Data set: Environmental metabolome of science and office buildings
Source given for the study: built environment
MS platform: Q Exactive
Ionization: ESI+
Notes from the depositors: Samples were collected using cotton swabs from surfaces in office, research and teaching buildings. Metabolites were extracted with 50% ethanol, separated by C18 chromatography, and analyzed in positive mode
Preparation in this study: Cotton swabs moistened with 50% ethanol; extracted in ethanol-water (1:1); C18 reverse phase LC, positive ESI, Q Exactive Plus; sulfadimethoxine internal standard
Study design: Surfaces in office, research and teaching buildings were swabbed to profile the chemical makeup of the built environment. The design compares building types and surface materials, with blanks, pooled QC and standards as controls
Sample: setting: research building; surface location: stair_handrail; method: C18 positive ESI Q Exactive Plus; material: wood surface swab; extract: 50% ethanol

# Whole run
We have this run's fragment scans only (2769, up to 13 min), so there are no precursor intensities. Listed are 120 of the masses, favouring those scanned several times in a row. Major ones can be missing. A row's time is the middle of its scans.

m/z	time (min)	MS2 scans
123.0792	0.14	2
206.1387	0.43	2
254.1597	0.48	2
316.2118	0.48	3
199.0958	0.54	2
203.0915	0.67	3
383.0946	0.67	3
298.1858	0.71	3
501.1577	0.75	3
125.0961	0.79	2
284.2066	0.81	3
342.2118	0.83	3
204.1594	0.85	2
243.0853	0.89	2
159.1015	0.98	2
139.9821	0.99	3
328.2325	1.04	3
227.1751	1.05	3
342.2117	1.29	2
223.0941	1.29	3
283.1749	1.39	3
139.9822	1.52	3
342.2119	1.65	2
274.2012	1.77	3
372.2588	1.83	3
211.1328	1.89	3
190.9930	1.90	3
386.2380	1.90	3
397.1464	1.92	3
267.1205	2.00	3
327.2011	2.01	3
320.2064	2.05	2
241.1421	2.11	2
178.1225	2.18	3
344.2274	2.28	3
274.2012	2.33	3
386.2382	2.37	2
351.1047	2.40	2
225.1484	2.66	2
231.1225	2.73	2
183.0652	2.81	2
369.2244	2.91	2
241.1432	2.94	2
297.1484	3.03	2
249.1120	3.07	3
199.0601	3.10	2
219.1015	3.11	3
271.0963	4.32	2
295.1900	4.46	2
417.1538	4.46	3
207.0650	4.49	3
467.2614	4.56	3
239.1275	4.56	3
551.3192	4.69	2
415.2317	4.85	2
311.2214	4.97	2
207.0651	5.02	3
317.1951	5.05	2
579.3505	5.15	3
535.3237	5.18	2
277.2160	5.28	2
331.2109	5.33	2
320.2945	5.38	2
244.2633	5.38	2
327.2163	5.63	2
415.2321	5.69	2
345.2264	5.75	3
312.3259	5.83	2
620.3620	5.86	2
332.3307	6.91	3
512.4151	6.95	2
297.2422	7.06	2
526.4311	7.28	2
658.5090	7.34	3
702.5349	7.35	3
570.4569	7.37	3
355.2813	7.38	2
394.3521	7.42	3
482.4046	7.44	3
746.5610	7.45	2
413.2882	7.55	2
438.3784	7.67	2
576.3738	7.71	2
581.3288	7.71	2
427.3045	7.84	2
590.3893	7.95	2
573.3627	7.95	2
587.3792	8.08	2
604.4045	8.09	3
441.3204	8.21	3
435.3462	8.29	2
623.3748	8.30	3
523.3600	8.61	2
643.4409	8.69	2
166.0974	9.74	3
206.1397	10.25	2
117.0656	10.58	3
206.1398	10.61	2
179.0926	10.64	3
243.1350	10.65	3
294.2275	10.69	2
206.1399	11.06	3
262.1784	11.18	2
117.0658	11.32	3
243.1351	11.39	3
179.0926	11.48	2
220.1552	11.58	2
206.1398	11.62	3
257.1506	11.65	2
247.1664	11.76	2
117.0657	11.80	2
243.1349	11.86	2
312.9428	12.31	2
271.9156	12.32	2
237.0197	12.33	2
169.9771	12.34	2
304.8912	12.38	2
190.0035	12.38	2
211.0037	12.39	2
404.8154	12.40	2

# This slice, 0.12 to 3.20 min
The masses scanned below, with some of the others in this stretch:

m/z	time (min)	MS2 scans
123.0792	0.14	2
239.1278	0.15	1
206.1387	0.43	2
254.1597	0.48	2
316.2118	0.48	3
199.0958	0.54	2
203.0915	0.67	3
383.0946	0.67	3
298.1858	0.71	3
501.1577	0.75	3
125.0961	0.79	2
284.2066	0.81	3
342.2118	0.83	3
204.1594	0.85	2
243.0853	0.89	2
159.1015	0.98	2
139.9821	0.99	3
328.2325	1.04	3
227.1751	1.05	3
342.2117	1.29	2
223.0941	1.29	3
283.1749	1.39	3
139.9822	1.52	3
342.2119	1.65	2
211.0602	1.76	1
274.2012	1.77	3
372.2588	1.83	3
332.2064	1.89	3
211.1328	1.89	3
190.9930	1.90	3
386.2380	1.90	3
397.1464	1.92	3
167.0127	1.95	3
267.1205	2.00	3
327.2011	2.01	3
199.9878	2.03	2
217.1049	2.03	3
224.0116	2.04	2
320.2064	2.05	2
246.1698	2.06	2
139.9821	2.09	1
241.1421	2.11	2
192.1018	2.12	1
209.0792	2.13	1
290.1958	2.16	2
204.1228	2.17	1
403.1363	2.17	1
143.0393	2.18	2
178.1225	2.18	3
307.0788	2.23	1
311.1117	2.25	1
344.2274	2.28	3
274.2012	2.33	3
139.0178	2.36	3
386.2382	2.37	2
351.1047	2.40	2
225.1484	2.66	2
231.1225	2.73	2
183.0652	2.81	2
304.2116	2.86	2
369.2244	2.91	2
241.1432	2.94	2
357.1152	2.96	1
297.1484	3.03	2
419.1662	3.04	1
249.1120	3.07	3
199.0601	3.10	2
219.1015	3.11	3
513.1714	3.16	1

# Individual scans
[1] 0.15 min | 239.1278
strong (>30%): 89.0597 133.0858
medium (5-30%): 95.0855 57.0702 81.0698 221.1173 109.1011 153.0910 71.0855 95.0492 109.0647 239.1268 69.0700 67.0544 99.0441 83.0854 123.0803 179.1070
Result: C13H19O4+; most likely C13H18O4 as [M+H]+. No structure assigned. A better scan would help confirm this.
Fragment ions:
  57.0702 C4H9+
  67.0544 C5H7+
  69.0700 C5H9+
  71.0855 C5H11+
  81.0698 C6H9+
  83.0854 C6H11+
  89.0597 C4H9O2+
  95.0492 C6H7O+
  95.0855 C7H11+
  99.0441 C5H7O2+
  109.0647 C7H9O+
  109.1011 C8H13+
  123.0803 C8H11O+
  133.0858 C6H13O3+
  153.0910 C9H13O2+ (loss of C4H6O2)
  179.1070 C11H15O2+ (loss of C2H4O2)
  221.1173 C13H17O3+ (loss of H2O)
  239.1268 C13H19O4+ precursor

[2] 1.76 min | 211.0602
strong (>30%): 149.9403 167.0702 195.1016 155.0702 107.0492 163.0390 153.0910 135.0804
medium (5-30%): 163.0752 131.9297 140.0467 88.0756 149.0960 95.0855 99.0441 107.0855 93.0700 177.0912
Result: Neutral losses: CO2 to 167.0702. Fragments with one fitting formula: 167.0702 C9H11O3+, 155.0702 C8H11O3+, 135.0804 C9H11O+, 107.0855 C8H11+, 107.0492 C7H7O+, 99.0441 C5H7O2+, 93.0700 C7H9+.

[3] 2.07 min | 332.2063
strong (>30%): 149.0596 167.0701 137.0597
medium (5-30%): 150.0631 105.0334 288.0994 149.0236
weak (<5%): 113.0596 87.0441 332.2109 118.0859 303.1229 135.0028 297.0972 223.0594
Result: C16H30NO6+; most likely C16H26O6 as [M+NH4]+. No structure assigned. A better scan would help confirm this.
Fragment ions:
  105.0334 C7H5O+
  113.0596 C6H9O2+
  137.0597 C8H9O2+
  149.0236 C8H5O3+
  149.0596 C9H9O2+
  167.0701 C9H11O3+

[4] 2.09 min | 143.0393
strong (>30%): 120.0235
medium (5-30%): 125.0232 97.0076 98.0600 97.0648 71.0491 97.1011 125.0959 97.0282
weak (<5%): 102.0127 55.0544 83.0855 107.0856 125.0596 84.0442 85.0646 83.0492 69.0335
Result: Fragments with one fitting formula: 98.0600 C5H8NO+, 97.0648 C6H9O+, 71.0491 C4H7O+.

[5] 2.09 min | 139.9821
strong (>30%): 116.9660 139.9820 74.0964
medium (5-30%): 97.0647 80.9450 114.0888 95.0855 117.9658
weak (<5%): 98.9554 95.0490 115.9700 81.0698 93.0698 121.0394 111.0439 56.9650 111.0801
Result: Reads as inorganic or metal-containing ion. A better scan would help confirm this.

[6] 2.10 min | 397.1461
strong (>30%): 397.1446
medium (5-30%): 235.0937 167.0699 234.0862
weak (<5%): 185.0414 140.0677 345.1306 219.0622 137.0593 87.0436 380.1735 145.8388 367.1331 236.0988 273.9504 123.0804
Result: [M+Na]+ of C17H26O9; a weak lead is Dihydrosyringin, COc1cc(CCCO)cc(OC)c1OC1OC(CO)C(O)C(O)C1O or something close to it.
Fragment ions:
  87.0436 C4H7O2+
  137.0593 C8H9O2+
  167.0699 C9H11O3+
  185.0414 C6H10NaO5+
  219.0622 C10H12NaO4+
  234.0862 C11H15NaO4+•
  235.0937 C11H16NaO4+
  397.1446 C17H26NaO9+ precursor
Structure candidates for C17H26O9 [M+Na]+, most likely first:
  Dihydrosyringin, COc1cc(CCCO)cc(OC)c1OC1OC(CO)C(O)C(O)C1O, p=0.41
  something else, p=0.59

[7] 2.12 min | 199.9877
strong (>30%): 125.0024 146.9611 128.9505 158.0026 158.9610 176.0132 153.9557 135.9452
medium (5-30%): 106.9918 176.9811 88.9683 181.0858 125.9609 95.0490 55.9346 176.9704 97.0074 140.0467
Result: Probably not a sample metabolite as such: iron adduct ion, FeC5H8N2O3+.

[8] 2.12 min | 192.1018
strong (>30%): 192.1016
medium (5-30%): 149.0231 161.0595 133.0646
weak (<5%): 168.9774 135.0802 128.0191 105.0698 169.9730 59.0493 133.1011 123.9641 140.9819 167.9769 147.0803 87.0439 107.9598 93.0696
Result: Best ion formula, uncertain: C11H14NO2+.

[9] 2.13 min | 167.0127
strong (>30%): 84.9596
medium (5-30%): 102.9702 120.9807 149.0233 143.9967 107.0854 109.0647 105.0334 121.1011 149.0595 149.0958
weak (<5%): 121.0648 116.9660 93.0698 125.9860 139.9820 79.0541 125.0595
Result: Reads as inorganic or metal-containing ion.

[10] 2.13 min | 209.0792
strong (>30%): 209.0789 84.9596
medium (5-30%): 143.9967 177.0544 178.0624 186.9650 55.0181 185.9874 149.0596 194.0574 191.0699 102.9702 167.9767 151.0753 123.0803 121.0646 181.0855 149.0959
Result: Fragments with one fitting formula: 151.0753 C9H11O2+, 149.0959 C10H13O+, 123.0803 C8H11O+, 121.0646 C8H9O+, 55.0181 C3H3O+.

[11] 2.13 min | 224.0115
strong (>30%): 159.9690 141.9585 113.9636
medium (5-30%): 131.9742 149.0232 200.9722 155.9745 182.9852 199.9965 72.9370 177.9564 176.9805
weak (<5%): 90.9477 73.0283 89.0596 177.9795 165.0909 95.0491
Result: Probably not a sample metabolite as such: iron adduct ion, FeC7H10N3O2+.

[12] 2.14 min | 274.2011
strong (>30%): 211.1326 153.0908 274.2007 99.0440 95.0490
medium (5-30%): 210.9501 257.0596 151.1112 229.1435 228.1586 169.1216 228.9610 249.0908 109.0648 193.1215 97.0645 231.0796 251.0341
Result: C14H28NO4+; most likely C14H24O4 as [M+NH4]+. No structure assigned.
Fragment ions:
  95.0490 C6H7O+
  97.0645 C6H9O+
  99.0440 C5H7O2+
  109.0648 C7H9O+
  169.1216 C10H17O2+
  193.1215 C12H17O2+
  211.1326 C12H19O3+
  228.1586 C12H22NO3+ (loss of C2H6O)
  229.1435 C12H21O4+ (loss of C2H7N)
  274.2007 C14H28NO4+ precursor

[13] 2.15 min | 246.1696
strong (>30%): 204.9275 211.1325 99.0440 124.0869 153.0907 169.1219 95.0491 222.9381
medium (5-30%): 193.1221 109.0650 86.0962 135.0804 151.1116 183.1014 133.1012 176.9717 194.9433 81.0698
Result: Composition C12H24NO4+; not identified further.
Fragment ions:
  81.0698 C6H9+
  95.0491 C6H7O+
  99.0440 C5H7O2+
  109.0650 C7H9O+
  133.1012 C10H13+
  135.0804 C9H11O+
  151.1116 C10H15O+
  153.0907 C9H13O2+
  169.1219 C10H17O2+ (loss of C2H7NO2)
  183.1014 C10H15O3+
  193.1221 C12H17O2+ (loss of 2 H2O + NH3)
  211.1325 C12H19O3+ (loss of H2O + NH3)

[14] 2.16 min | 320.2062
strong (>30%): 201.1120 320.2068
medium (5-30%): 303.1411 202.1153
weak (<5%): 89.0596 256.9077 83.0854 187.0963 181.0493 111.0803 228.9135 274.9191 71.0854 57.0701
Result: Composition C15H30NO6+; not identified further. Class: Carboxylic acids and derivatives. A better scan would help confirm this.
Fragment ions:
  83.0854 C6H11+
  89.0596 C4H9O2+
  201.1120 C10H17O4+
  320.2068 C15H30NO6+ precursor

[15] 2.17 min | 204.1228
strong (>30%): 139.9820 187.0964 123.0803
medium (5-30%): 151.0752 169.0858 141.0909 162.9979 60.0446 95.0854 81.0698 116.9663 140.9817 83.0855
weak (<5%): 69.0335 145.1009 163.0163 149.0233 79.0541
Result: C9H18NO4+; most likely C9H14O4 as [M+NH4]+. No structure assigned.
Fragment ions:
  69.0335 C4H5O+
  81.0698 C6H9+
  83.0855 C6H11+
  95.0854 C7H11+
  123.0803 C8H11O+
  141.0909 C8H13O2+ (loss of CH5NO2)
  151.0752 C9H11O2+ (loss of 2 H2O + NH3)
  169.0858 C9H13O3+ (loss of H2O + NH3)
  187.0964 C9H15O4+ (loss of NH3)

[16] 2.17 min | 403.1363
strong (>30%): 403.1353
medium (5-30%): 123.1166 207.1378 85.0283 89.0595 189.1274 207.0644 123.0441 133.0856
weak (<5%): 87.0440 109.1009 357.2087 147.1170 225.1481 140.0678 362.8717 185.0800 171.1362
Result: Best ion formula, uncertain: C19H24NaO8+. A better scan would help confirm this.
Fragment ions:
  85.0283 C4H5O2+
  87.0440 C4H7O2+
  89.0595 C4H9O2+
  109.1009 C8H13+
  123.0441 C7H7O2+
  123.1166 C9H15+
  133.0856 C6H13O3+
  147.1170 C11H15+
  185.0800 C9H13O4+
  189.1274 C13H17O+
  207.0644 C11H11O4+
  207.1378 C13H19O2+
  225.1481 C13H21O3+
  403.1353 C19H24NaO8+ precursor

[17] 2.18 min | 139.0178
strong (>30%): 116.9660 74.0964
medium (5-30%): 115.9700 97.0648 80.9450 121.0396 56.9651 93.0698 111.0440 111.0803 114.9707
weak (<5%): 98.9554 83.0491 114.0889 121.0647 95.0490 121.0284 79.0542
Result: No annotation.

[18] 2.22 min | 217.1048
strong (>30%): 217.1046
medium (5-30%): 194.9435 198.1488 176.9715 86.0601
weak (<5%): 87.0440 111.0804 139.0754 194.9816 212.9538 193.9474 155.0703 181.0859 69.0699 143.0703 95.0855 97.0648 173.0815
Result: Fragments with one fitting formula: 143.0703 C7H11O3+, 86.0601 C4H8NO+.

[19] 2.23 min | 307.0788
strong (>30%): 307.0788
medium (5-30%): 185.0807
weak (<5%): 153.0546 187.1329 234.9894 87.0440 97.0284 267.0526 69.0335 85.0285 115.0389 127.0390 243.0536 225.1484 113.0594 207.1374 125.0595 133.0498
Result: Fragments with one fitting formula: 153.0546 C8H9O3+, 133.0498 C5H9O4+, 127.0390 C6H7O3+, 125.0595 C7H9O2+, 115.0389 C5H7O3+, 113.0594 C6H9O2+, 97.0284 C5H5O2+, 87.0440 C4H7O2+, 85.0285 C4H5O2+, 69.0335 C4H5O+. Candidate ion formulas, none certain: C13H16NaO7+, score 0.14.

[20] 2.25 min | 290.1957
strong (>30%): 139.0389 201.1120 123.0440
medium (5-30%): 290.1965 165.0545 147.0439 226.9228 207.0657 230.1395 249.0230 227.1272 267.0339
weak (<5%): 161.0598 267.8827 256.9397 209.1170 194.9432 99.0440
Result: Best ion formula, uncertain: C14H28NO5+. A better scan would help confirm this.
Fragment ions:
  99.0440 C5H7O2+
  123.0440 C7H7O2+
  139.0389 C7H7O3+
  147.0439 C9H7O2+
  201.1120 C10H17O4+ (loss of C4H11NO)
  209.1170 C12H17O3+
  227.1272 C12H19O4+
  290.1965 C14H28NO5+ precursor

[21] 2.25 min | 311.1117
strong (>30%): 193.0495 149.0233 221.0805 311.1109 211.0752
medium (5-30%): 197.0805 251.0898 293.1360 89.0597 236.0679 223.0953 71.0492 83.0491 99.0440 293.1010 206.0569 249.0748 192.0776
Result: Best ion formula, uncertain: C15H19O7+. A better scan would help confirm this.
Fragment ions:
  71.0492 C4H7O+
  83.0491 C5H7O+
  89.0597 C4H9O2+
  99.0440 C5H7O2+
  149.0233 C8H5O3+
  192.0776 C11H12O3+•
  193.0495 C10H9O4+
  197.0805 C10H13O4+
  206.0569 C11H10O4+•
  211.0752 C14H11O2+
  221.0805 C12H13O4+ (loss of C3H6O3)
  236.0679 C12H12O5+•
  249.0748 C13H13O5+ (loss of C2H6O2)
  293.1010 C15H17O6+ (loss of H2O)
  311.1109 C15H19O7+ precursor

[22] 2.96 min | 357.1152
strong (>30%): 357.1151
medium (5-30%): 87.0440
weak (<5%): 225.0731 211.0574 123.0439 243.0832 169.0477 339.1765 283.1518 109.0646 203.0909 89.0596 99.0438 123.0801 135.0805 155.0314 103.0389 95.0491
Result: Neutral losses: C5H8O4 to 225.0731, C6H10O4 to 211.0574. Fragments with one fitting formula: 135.0805 C9H11O+, 123.0801 C8H11O+, 123.0439 C7H7O2+, 109.0646 C7H9O+, 103.0389 C4H7O3+, 99.0438 C5H7O2+, 95.0491 C6H7O+, 89.0596 C4H9O2+, 87.0440 C4H7O2+. Candidate ion formulas, none certain: C14H22NaO9+, score 0.26.

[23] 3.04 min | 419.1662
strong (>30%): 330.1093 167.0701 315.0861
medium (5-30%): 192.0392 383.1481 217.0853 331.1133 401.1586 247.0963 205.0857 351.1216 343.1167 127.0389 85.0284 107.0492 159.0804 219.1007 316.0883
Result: Fragments with one fitting formula: 167.0701 C9H11O3+, 127.0389 C6H7O3+, 107.0492 C7H7O+, 85.0284 C4H5O2+. Candidate ion formulas, none certain: C20H28NaO8+, score 0.28.

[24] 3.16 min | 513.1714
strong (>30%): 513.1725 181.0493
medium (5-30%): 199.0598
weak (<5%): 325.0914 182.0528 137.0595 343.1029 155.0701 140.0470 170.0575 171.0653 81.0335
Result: C25H30NaO10+; most likely C25H30O10 as [M+Na]+. No structure assigned. This ion alone may not settle the call.
Fragment ions:
  181.0493 C9H9O4+
  199.0598 C9H11O5+
  325.0914 C15H17O8+
  513.1725 C25H30NaO10+ precursor

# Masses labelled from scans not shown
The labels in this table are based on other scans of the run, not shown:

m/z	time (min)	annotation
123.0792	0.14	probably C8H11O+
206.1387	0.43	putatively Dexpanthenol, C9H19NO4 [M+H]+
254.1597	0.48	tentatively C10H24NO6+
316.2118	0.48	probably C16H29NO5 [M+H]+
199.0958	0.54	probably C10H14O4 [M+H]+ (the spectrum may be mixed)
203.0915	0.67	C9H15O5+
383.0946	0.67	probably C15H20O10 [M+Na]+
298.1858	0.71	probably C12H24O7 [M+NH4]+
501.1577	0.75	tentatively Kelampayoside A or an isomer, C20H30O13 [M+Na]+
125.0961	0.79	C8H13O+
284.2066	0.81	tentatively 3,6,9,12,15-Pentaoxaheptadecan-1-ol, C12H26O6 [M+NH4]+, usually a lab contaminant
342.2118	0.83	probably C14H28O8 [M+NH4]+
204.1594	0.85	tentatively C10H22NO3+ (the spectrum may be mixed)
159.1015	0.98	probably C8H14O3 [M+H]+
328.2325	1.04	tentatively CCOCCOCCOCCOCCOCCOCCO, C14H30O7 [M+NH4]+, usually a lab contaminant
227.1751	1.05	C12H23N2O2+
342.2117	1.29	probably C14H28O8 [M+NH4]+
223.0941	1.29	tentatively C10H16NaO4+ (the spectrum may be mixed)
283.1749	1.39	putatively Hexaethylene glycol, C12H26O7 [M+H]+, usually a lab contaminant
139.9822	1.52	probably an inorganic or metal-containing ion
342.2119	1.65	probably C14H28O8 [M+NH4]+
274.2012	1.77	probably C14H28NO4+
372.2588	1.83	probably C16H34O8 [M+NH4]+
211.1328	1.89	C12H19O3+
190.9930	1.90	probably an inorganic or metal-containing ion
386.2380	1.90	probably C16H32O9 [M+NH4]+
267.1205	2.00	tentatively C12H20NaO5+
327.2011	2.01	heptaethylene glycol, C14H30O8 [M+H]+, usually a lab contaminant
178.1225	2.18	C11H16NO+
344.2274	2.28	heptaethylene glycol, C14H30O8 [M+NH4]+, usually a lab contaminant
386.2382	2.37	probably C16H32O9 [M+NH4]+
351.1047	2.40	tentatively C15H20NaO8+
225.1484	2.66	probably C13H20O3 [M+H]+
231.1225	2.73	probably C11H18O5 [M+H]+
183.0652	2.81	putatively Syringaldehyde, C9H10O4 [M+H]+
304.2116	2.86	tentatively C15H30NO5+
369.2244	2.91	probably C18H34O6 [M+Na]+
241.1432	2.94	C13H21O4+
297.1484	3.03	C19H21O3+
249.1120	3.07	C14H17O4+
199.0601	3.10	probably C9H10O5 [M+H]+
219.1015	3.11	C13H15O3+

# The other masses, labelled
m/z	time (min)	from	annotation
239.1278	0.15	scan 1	probably C13H18O4 [M+H]+
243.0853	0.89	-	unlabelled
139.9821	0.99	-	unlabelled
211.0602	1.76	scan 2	unlabelled
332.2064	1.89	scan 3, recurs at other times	probably C16H26O6 [M+NH4]+ (perhaps background, or a peak's tail)
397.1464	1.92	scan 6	tentatively Dihydrosyringin or an isomer, C17H26O9 [M+Na]+
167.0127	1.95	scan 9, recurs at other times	probably an inorganic or metal-containing ion (perhaps background, or a peak's tail)
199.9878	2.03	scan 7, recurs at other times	probably an iron adduct ion (perhaps background, or a peak's tail)
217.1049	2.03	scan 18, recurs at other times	unlabelled (perhaps background, or a peak's tail)
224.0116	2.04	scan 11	probably an iron adduct ion
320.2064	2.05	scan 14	probably C15H30NO6+
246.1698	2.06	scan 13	C12H24NO4+
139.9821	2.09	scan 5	probably an inorganic or metal-containing ion
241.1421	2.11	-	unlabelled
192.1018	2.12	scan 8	tentatively C11H14NO2+
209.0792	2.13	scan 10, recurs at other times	unlabelled (perhaps background, or a peak's tail)
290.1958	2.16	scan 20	tentatively C14H28NO5+
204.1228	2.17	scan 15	probably C9H14O4 [M+NH4]+
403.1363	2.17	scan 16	tentatively C19H24NaO8+
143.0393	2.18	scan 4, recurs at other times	unlabelled (perhaps background, or a peak's tail)
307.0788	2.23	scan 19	unlabelled
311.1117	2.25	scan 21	tentatively C15H19O7+
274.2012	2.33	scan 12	probably C14H24O4 [M+NH4]+
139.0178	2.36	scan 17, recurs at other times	unlabelled (perhaps background, or a peak's tail)
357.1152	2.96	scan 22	unlabelled
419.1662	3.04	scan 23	unlabelled
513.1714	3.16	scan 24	probably C25H30O10 [M+Na]+